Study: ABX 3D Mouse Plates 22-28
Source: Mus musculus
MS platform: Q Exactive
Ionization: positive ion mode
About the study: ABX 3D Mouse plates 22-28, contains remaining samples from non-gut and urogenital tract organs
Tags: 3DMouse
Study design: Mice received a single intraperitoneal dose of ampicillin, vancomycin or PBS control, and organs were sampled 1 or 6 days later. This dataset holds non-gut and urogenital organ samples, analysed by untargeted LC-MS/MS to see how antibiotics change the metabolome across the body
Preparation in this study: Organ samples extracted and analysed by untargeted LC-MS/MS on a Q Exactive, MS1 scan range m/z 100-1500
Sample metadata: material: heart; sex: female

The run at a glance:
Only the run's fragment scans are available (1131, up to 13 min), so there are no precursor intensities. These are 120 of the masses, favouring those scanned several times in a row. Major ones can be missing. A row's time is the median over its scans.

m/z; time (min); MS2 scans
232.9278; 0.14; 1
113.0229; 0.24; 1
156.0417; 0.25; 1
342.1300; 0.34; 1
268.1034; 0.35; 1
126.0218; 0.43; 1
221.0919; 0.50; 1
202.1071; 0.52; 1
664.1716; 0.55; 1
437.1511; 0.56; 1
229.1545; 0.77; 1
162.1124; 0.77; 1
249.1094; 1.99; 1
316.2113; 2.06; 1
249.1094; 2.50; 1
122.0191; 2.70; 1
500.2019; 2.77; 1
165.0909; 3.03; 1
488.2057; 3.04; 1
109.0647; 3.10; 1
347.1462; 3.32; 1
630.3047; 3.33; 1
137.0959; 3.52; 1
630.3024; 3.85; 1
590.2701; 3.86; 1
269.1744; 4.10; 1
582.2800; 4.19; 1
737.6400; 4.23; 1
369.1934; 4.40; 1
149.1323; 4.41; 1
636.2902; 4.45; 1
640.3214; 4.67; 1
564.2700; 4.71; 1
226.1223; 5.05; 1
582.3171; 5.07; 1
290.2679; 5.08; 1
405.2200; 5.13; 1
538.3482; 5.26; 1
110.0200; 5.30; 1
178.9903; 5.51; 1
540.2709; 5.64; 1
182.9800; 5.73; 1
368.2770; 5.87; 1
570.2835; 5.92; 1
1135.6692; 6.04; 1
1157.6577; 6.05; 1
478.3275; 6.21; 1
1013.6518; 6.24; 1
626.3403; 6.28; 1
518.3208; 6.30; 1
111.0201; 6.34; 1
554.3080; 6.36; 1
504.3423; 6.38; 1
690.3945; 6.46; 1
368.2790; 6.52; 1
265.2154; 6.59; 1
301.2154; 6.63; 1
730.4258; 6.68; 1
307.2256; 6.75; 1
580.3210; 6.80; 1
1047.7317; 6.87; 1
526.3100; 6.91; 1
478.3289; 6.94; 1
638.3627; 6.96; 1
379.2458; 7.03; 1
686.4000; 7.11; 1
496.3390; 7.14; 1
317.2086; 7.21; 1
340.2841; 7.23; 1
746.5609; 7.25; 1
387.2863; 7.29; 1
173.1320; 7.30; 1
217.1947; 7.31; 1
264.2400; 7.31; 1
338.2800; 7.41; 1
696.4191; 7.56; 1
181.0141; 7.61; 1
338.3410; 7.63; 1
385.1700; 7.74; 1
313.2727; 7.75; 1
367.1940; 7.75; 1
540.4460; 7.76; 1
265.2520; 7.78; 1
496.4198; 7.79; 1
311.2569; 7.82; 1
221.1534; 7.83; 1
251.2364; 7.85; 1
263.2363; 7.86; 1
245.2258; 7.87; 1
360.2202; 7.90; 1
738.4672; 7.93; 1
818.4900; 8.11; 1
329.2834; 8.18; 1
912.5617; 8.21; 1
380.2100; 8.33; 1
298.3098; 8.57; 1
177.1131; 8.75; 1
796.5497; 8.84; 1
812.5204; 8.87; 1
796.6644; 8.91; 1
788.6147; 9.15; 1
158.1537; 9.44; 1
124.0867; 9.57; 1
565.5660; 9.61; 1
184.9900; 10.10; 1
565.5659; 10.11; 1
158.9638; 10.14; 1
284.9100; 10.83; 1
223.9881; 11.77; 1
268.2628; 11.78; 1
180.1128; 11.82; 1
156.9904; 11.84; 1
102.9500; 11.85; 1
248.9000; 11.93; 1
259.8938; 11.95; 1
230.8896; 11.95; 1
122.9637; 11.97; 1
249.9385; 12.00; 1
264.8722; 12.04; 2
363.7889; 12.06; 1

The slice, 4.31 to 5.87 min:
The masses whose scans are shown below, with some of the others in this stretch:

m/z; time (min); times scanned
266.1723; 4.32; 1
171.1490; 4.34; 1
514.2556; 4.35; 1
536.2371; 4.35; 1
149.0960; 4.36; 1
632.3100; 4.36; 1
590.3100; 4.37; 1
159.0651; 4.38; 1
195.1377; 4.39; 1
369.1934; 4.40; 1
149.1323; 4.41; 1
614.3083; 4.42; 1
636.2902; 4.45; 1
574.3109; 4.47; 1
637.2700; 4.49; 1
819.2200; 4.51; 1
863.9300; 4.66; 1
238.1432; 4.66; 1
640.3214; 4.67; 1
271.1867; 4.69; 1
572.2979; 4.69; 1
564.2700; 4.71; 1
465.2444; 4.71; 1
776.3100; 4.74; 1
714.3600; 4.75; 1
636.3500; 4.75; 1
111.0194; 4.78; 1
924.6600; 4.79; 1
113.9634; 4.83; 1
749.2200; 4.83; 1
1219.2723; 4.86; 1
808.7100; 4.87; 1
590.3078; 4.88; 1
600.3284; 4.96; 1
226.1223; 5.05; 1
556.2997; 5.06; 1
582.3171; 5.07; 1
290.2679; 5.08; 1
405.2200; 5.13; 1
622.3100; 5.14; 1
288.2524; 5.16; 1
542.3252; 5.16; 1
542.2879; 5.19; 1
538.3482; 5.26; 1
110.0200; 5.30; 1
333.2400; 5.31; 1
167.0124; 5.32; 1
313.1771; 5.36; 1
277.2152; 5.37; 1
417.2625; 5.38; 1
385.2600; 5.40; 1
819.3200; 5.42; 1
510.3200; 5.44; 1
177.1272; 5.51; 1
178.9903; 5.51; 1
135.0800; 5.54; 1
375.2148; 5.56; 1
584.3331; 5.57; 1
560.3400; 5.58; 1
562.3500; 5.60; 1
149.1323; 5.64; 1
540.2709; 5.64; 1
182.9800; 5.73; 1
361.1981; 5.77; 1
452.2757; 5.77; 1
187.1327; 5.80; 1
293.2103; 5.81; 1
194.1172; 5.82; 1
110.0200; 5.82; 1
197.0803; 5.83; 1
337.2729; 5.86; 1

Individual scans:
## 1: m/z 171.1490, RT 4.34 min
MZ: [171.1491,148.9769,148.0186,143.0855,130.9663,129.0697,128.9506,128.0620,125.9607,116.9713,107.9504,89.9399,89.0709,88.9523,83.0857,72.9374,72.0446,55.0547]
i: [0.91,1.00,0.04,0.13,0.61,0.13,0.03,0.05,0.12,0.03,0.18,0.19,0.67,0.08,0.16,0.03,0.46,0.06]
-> Ion formula probably C9H19N2O+.

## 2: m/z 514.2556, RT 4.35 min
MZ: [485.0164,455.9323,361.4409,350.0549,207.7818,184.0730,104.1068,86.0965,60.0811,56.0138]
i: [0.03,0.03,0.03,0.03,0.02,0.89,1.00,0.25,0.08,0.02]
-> Formula candidates: C25H41NO8P+ 0.59; C30H37NNaO5+ 0.10. The first would be C25H40NO8P as [M+H]+. If C25H41NO8P+: fragment formulas: 184.0730 C5H15NO4P+, 104.1068 C5H14NO+, 86.0965 C5H12N+, 60.0811 C3H10N+.

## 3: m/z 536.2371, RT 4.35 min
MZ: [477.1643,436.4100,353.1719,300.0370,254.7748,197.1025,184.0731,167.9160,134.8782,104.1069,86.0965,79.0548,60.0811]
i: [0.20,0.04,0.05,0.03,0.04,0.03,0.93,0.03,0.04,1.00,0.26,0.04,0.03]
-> Precursor loses C3H9N to 477.1643. Formula candidates: C25H40NNaO8P+ 0.73. The first would be C25H40NO8P as [M+Na]+. If C25H40NNaO8P+: fragments: 477.1643 C22H31NaO8P+, 104.1069 C5H14NO+, 86.0965 C5H12N+, 79.0548 C6H7+.

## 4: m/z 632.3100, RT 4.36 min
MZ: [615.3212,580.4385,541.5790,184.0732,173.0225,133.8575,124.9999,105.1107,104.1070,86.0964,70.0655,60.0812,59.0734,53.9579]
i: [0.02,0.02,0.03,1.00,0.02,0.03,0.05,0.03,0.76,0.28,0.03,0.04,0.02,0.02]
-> A weak lead: LPC 24:7, C32H52NO7P, [M+K]+.
Peak assignments:
m/z 104.1070 C5H14NO+
m/z 86.0964 C5H12N+

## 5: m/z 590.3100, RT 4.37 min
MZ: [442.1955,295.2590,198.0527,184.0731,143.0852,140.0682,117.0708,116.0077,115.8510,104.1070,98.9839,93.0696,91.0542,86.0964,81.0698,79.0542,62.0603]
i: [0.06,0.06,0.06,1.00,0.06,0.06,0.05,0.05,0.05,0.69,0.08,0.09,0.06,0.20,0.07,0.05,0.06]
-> Ion formula probably C28H49NO10P+. This scan alone may not settle the call.
Peak assignments:
m/z 198.0527 C5H13NO5P+
m/z 184.0731 C5H15NO4P+
m/z 143.0852 C11H11+
m/z 104.1070 C5H14NO+
m/z 98.9839 H4O4P+
m/z 93.0696 C7H9+
m/z 91.0542 C7H7+
m/z 86.0964 C5H12N+
m/z 81.0698 C6H9+
m/z 79.0542 C6H7+
m/z 62.0603 C2H8NO+
Possible structures for C28H50NO11P [M+H-H2O]+ (probability):
2-(prostaglandin G2)-glycero-3-phosphocholine, CCCCCC(C=CC1C2CC(OO2)C1CC=CCCCC(=O)OC(CO)COP(=O)([O-])OCC[N+](C)(C)C)OO 0.19
not listed 0.81

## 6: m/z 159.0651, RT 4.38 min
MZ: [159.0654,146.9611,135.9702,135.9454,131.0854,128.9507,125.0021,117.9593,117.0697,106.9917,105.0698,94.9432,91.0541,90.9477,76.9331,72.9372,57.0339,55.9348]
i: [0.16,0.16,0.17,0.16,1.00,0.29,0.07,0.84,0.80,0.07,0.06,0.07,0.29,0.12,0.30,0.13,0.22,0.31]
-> Ion formula probably C7H11O4+. This scan alone may not settle the call. Much of the strong signal is not assigned to this ion.

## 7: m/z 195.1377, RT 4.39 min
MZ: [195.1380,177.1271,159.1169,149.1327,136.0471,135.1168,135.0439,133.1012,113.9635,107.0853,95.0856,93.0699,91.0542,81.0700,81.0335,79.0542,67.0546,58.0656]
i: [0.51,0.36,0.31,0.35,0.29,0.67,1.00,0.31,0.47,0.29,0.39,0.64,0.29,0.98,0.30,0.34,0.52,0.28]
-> Ion formula C12H19O2+; adduct and structure open.
Peak assignments:
m/z 195.1380 C12H19O2+ precursor
m/z 177.1271 C12H17O+ loss of H2O
m/z 159.1169 C12H15+ loss of 2 H2O
m/z 149.1327 C11H17+ loss of CH2O2
m/z 135.1168 C10H15+ loss of C2H4O2
m/z 133.1012 C10H13+ loss of C2H6O2
m/z 107.0853 C8H11+ loss of C4H8O2
m/z 95.0856 C7H11+ loss of C5H8O2
m/z 93.0699 C7H9+ loss of C5H10O2
m/z 91.0542 C7H7+ loss of C5H12O2
m/z 81.0700 C6H9+ loss of C6H10O2
m/z 81.0335 C5H5O+ loss of C7H14O
m/z 79.0542 C6H7+ loss of C6H12O2
m/z 67.0546 C5H7+ loss of C7H12O2

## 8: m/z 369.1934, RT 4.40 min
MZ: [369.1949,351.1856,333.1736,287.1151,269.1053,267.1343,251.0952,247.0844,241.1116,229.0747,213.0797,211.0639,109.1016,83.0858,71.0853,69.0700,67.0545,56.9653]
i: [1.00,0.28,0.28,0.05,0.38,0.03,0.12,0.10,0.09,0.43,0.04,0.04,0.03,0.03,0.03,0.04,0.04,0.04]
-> Precursor loses 2 H2O to 333.1736. By mass alone: 109.1016 C8H13+, 83.0858 C6H11+, 71.0853 C5H11+, 69.0700 C5H9+, 67.0545 C5H7+. Formula candidates: C16H35O5P2+ 0.11.

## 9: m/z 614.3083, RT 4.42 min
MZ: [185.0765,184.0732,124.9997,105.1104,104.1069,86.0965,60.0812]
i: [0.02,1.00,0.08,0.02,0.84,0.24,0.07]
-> Ion formula probably C30H49NO10P+.
Peak assignments:
m/z 184.0732 C5H15NO4P+
m/z 124.9997 C2H6O4P+
m/z 104.1069 C5H14NO+
m/z 86.0965 C5H12N+
m/z 60.0812 C3H10N+

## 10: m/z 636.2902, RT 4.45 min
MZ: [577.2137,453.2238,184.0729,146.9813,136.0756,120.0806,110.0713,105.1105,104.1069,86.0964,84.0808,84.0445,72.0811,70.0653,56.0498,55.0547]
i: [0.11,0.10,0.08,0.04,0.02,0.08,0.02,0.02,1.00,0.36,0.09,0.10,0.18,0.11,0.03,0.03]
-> Ion formula probably C30H48NNaO10P+. Another ion of the same compound would help confirm this.
Peak assignments:
m/z 120.0806 C8H10N+
m/z 104.1069 C5H14NO+
m/z 86.0964 C5H12N+
m/z 84.0808 C5H10N+
m/z 84.0445 C4H6NO+
m/z 72.0811 C4H10N+
m/z 70.0653 C4H8N+

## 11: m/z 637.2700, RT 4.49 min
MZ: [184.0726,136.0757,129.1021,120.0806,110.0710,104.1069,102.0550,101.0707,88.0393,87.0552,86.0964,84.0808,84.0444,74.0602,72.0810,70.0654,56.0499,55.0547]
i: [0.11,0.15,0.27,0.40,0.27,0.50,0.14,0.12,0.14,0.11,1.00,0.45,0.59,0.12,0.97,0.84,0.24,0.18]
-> By mass alone: 136.0757 C8H10NO+, 129.1021 C6H13N2O+, 120.0806 C8H10N+, 110.0710 C5H8N3+, 104.1069 C5H14NO+, 102.0550 C4H8NO2+, 101.0707 C4H9N2O+, 88.0393 C3H6NO2+, 87.0552 C3H7N2O+, 86.0964 C5H12N+, 84.0808 C5H10N+, 84.0444 C4H6NO+, 74.0602 C3H8NO+, 72.0810 C4H10N+, 70.0654 C4H8N+, 56.0499 C3H6N+, 55.0547 C4H7+. Often a marker: 136.0757 (tyrosine immonium), 120.0806 (phenylalanine immonium), 110.0710 (histidine immonium); isomers are possible. Formula candidates: C29H41N4O12+ 0.09.

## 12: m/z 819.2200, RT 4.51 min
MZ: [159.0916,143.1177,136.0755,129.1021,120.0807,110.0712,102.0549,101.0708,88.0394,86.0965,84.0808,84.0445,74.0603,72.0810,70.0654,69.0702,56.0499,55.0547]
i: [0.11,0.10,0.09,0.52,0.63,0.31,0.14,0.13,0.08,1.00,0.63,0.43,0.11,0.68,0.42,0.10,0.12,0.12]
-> By mass alone: 159.0916 C10H11N2+, 143.1177 C7H15N2O+, 136.0755 C8H10NO+, 129.1021 C6H13N2O+, 120.0807 C8H10N+, 110.0712 C5H8N3+, 102.0549 C4H8NO2+, 101.0708 C4H9N2O+, 88.0394 C3H6NO2+, 86.0965 C5H12N+, 84.0808 C5H10N+, 84.0445 C4H6NO+, 74.0603 C3H8NO+, 72.0810 C4H10N+, 70.0654 C4H8N+, 69.0702 C5H9+, 56.0499 C3H6N+, 55.0547 C4H7+. Often a marker: 120.0807 (phenylalanine immonium), 110.0712 (histidine immonium), 84.0808 (lysine or pipecolate immonium); isomers are possible.

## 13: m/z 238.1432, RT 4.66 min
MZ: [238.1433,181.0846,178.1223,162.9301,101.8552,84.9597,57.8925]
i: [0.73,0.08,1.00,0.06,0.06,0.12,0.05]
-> Likely formula C13H19NO3 ([M+H]+, ion C13H20NO3+).
Peak assignments:
m/z 238.1433 C13H20NO3+ precursor
m/z 178.1223 C11H16NO+ loss of C2H4O2

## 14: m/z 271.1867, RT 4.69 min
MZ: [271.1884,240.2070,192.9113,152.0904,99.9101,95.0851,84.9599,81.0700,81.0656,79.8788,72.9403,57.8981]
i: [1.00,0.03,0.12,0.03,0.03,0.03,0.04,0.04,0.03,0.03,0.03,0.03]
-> Reads as inorganic or metal-containing ion. This scan alone may not settle the call.

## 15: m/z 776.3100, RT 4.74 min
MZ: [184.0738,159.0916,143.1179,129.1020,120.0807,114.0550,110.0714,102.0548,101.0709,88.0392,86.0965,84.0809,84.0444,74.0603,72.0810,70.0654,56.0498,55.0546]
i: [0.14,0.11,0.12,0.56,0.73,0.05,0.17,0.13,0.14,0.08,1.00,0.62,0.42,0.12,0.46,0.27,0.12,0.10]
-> By mass alone: 159.0916 C10H11N2+, 143.1179 C7H15N2O+, 129.1020 C6H13N2O+, 120.0807 C8H10N+, 110.0714 C5H8N3+, 102.0548 C4H8NO2+, 101.0709 C4H9N2O+, 88.0392 C3H6NO2+, 86.0965 C5H12N+, 84.0809 C5H10N+, 84.0444 C4H6NO+, 74.0603 C3H8NO+, 72.0810 C4H10N+, 70.0654 C4H8N+, 56.0498 C3H6N+, 55.0546 C4H7+. Often a marker: 120.0807 (phenylalanine immonium), 110.0714 (histidine immonium), 84.0809 (lysine or pipecolate immonium); isomers are possible.

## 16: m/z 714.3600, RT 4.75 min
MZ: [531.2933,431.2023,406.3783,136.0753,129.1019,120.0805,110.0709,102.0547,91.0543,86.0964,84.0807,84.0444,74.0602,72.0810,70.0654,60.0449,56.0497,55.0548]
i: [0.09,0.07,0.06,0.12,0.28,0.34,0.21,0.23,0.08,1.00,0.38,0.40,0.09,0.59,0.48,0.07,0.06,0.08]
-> By mass alone: 136.0753 C8H10NO+, 129.1019 C6H13N2O+, 120.0805 C8H10N+, 110.0709 C5H8N3+, 102.0547 C4H8NO2+, 91.0543 C7H7+, 86.0964 C5H12N+, 84.0807 C5H10N+, 84.0444 C4H6NO+, 74.0602 C3H8NO+, 72.0810 C4H10N+, 70.0654 C4H8N+, 60.0449 C2H6NO+, 56.0497 C3H6N+, 55.0548 C4H7+. Often a marker: 120.0805 (phenylalanine immonium), 110.0709 (histidine immonium), 86.0964 (leucine or isoleucine immonium); isomers are possible.

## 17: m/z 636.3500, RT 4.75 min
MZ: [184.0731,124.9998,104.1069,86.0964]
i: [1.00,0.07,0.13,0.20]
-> Ion formula probably C30H55NO11P+.
Peak assignments:
m/z 184.0731 C5H15NO4P+
m/z 124.9998 C2H6O4P+
m/z 104.1069 C5H14NO+
m/z 86.0964 C5H12N+

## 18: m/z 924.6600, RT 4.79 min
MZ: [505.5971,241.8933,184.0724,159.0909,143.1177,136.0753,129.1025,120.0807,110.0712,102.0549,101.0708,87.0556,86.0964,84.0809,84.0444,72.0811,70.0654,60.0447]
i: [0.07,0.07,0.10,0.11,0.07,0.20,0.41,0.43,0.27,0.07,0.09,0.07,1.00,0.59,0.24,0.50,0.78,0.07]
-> By mass alone: 159.0909 C10H11N2+, 143.1177 C7H15N2O+, 136.0753 C8H10NO+, 129.1025 C6H13N2O+, 120.0807 C8H10N+, 110.0712 C5H8N3+, 102.0549 C4H8NO2+, 101.0708 C4H9N2O+, 87.0556 C3H7N2O+, 86.0964 C5H12N+, 84.0809 C5H10N+, 84.0444 C4H6NO+, 72.0811 C4H10N+, 70.0654 C4H8N+, 60.0447 C2H6NO+. Often a marker: 136.0753 (tyrosine immonium), 120.0807 (phenylalanine immonium), 110.0712 (histidine immonium); isomers are possible.

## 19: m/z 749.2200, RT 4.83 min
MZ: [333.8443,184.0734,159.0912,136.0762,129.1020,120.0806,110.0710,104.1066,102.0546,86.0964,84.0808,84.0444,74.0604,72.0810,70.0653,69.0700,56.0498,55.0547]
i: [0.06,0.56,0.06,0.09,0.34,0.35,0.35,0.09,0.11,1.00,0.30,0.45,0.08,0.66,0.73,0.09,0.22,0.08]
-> By mass alone: 159.0912 C10H11N2+, 136.0762 C8H10NO+, 129.1020 C6H13N2O+, 120.0806 C8H10N+, 110.0710 C5H8N3+, 104.1066 C5H14NO+, 102.0546 C4H8NO2+, 86.0964 C5H12N+, 84.0808 C5H10N+, 84.0444 C4H6NO+, 74.0604 C3H8NO+, 72.0810 C4H10N+, 70.0653 C4H8N+, 69.0700 C5H9+, 56.0498 C3H6N+, 55.0547 C4H7+. Often a marker: 120.0806 (phenylalanine immonium), 110.0710 (histidine immonium), 84.0808 (lysine or pipecolate immonium); isomers are possible. Formula candidates: C25H41N4O22+ 0.17.

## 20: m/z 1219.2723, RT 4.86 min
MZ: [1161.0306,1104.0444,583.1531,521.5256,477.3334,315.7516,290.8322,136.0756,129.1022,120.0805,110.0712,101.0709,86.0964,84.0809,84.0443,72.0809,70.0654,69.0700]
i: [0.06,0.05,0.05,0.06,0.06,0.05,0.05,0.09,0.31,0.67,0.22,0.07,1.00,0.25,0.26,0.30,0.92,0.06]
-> By mass alone: 136.0756 C8H10NO+, 129.1022 C6H13N2O+, 120.0805 C8H10N+, 110.0712 C5H8N3+, 101.0709 C4H9N2O+, 86.0964 C5H12N+, 84.0809 C5H10N+, 84.0443 C4H6NO+, 72.0809 C4H10N+, 70.0654 C4H8N+, 69.0700 C5H9+. Often a marker: 120.0805 (phenylalanine immonium), 110.0712 (histidine immonium), 86.0964 (leucine or isoleucine immonium); isomers are possible.

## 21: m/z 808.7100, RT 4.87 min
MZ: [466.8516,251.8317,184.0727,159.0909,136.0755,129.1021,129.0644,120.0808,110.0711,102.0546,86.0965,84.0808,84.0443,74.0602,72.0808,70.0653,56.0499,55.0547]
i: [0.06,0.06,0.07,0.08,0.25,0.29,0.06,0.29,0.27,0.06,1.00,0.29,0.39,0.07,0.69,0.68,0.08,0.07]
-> By mass alone: 159.0909 C10H11N2+, 136.0755 C8H10NO+, 129.1021 C6H13N2O+, 120.0808 C8H10N+, 110.0711 C5H8N3+, 102.0546 C4H8NO2+, 86.0965 C5H12N+, 84.0808 C5H10N+, 84.0443 C4H6NO+, 74.0602 C3H8NO+, 72.0808 C4H10N+, 70.0653 C4H8N+, 56.0499 C3H6N+, 55.0547 C4H7+. Often a marker: 136.0755 (tyrosine immonium), 120.0808 (phenylalanine immonium), 110.0711 (histidine immonium); isomers are possible.

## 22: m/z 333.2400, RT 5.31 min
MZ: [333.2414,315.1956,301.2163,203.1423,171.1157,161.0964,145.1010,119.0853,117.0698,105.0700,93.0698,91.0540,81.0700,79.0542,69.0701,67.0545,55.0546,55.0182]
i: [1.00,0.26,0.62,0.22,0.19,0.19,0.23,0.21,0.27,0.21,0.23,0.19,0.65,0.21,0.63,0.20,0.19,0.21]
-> By mass alone: 119.0853 C9H11+, 117.0698 C9H9+, 105.0700 C8H9+, 93.0698 C7H9+, 91.0540 C7H7+, 81.0700 C6H9+, 79.0542 C6H7+, 69.0701 C5H9+, 67.0545 C5H7+, 55.0546 C4H7+, 55.0182 C3H3O+. Often a marker: 91.0540 (benzyl or tropylium); isomers are possible.

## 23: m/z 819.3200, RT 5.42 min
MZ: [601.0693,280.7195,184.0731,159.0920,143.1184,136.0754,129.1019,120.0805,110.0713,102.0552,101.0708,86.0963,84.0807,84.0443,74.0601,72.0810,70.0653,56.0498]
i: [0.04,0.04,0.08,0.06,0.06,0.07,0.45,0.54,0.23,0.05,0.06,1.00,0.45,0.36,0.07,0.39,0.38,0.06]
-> By mass alone: 159.0920 C10H11N2+, 143.1184 C7H15N2O+, 136.0754 C8H10NO+, 129.1019 C6H13N2O+, 120.0805 C8H10N+, 110.0713 C5H8N3+, 101.0708 C4H9N2O+, 86.0963 C5H12N+, 84.0807 C5H10N+, 84.0443 C4H6NO+, 74.0601 C3H8NO+, 72.0810 C4H10N+, 70.0653 C4H8N+, 56.0498 C3H6N+. Often a marker: 120.0805 (phenylalanine immonium), 110.0713 (histidine immonium), 84.0807 (lysine or pipecolate immonium); isomers are possible.

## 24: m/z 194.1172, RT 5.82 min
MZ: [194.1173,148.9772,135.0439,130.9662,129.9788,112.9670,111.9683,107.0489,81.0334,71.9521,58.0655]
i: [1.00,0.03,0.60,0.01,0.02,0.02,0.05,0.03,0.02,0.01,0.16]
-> [M]+ of C11H16NO2; best candidate, uncertain: (4-carboxyphenyl)methyl-trimethylazanium, C[N+](C)(C)Cc1ccc(C(=O)O)cc1.
Peak assignments:
m/z 194.1173 C11H16NO2+ precursor
m/z 135.0439 C8H7O2+ loss of C3H9N
m/z 107.0489 C7H7O+ loss of C4H9NO
m/z 81.0334 C5H5O+ loss of C6H11NO
m/z 58.0655 C3H8N+ loss of C8H8O2
Possible structures for C11H16NO2 [M]+ (probability):
(4-carboxyphenyl)methyl-trimethylazanium, C[N+](C)(C)Cc1ccc(C(=O)O)cc1 0.56
(3-carboxyphenyl)methyl-trimethylazanium, C[N+](C)(C)Cc1cccc(C(=O)O)c1 0.06
not listed 0.38

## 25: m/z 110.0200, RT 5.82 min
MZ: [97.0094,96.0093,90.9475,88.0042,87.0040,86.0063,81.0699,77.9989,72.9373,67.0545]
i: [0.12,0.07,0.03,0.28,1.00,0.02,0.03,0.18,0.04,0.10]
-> Reads as inorganic or metal-containing ion.

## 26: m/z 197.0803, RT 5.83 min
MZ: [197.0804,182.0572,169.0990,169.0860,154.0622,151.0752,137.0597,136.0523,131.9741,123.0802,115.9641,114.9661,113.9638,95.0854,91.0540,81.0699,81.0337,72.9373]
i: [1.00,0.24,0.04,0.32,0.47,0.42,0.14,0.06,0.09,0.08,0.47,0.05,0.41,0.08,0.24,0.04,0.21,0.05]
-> Ion formula C10H13O4+; adduct and structure open.
Peak assignments:
m/z 197.0804 C10H13O4+ precursor
m/z 182.0572 C9H10O4+•
m/z 169.0860 C9H13O3+ loss of CO
m/z 154.0622 C8H10O3+•
m/z 151.0752 C9H11O2+ loss of CH2O2
m/z 137.0597 C8H9O2+ loss of C2H4O2
m/z 136.0523 C8H8O2+•
m/z 123.0802 C8H11O+ loss of C2H2O3
m/z 95.0854 C7H11+ loss of C3H2O4
m/z 91.0540 C7H7+ loss of C3H6O4
m/z 81.0699 C6H9+ loss of C4H4O4
m/z 81.0337 C5H5O+ loss of C5H8O3

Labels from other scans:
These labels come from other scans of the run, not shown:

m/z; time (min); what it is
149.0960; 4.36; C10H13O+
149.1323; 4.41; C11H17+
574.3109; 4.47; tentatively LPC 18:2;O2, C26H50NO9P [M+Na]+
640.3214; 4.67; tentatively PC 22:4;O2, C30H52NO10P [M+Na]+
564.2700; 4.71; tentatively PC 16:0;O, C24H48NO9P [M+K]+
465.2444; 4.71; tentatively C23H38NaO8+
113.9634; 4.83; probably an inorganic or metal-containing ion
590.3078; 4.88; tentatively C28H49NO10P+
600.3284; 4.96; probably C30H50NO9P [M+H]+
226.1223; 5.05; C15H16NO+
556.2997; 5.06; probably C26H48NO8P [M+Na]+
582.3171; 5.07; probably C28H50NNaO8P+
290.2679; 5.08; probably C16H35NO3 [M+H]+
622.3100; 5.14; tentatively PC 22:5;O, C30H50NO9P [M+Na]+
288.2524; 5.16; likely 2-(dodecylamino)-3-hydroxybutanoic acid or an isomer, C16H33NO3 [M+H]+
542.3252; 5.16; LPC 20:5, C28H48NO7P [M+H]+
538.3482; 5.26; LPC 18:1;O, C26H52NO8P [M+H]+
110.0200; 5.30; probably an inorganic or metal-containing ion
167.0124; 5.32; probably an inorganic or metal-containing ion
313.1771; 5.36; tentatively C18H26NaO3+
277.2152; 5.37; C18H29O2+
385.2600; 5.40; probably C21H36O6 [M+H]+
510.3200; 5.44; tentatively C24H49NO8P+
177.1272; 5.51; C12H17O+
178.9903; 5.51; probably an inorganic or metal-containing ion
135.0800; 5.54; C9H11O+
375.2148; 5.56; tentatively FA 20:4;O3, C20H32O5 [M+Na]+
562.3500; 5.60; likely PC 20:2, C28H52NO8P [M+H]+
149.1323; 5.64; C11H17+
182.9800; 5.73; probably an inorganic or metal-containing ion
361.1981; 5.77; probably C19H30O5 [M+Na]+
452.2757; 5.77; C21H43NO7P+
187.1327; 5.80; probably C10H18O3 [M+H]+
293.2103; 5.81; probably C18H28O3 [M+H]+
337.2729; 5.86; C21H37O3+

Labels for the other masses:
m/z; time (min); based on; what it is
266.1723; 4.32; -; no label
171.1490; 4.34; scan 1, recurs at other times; tentatively C9H19N2O+ (perhaps background, or a peak's tail)
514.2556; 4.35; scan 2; no label
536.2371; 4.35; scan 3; no label
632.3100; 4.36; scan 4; tentatively LPC 24:7, C32H52NO7P [M+K]+
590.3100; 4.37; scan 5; tentatively C28H49NO10P+
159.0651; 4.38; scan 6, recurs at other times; tentatively C7H11O4+ (the spectrum may be mixed) (perhaps background, or a peak's tail)
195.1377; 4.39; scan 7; C12H19O2+
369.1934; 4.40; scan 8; no label
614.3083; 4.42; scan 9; tentatively C30H49NO10P+
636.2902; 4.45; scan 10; tentatively C30H48NNaO10P+
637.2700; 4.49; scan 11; no label
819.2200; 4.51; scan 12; no label
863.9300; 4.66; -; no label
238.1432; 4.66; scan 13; probably C13H19NO3 [M+H]+
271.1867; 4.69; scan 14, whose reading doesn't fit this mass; no label
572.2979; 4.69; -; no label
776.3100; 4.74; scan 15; no label
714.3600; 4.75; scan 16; no label
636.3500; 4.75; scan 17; tentatively C30H55NO11P+
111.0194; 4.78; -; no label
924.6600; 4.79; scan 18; no label
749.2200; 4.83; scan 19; no label
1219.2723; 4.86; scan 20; no label
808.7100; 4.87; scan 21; no label
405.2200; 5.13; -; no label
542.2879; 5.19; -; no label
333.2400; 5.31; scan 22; no label
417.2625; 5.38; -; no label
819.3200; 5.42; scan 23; no label
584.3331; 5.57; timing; probably [M+Na]+ of the molecule that gives 562.3500 (likely PC 20:2)
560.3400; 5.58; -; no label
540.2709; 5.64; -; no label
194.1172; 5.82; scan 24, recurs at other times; tentatively (4-carboxyphenyl)methyl-trimethylazanium, C11H16NO2 [M]+, usually a lab contaminant (perhaps background, or a peak's tail)
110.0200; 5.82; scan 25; probably an inorganic or metal-containing ion
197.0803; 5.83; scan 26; C10H13O4+

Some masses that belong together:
- At 5.60 min, 2 masses probably come from one molecule, likely PC 20:2 (C28H52NO8P): 562.3500 [M+H]+ and 584.3331 [M+Na]+.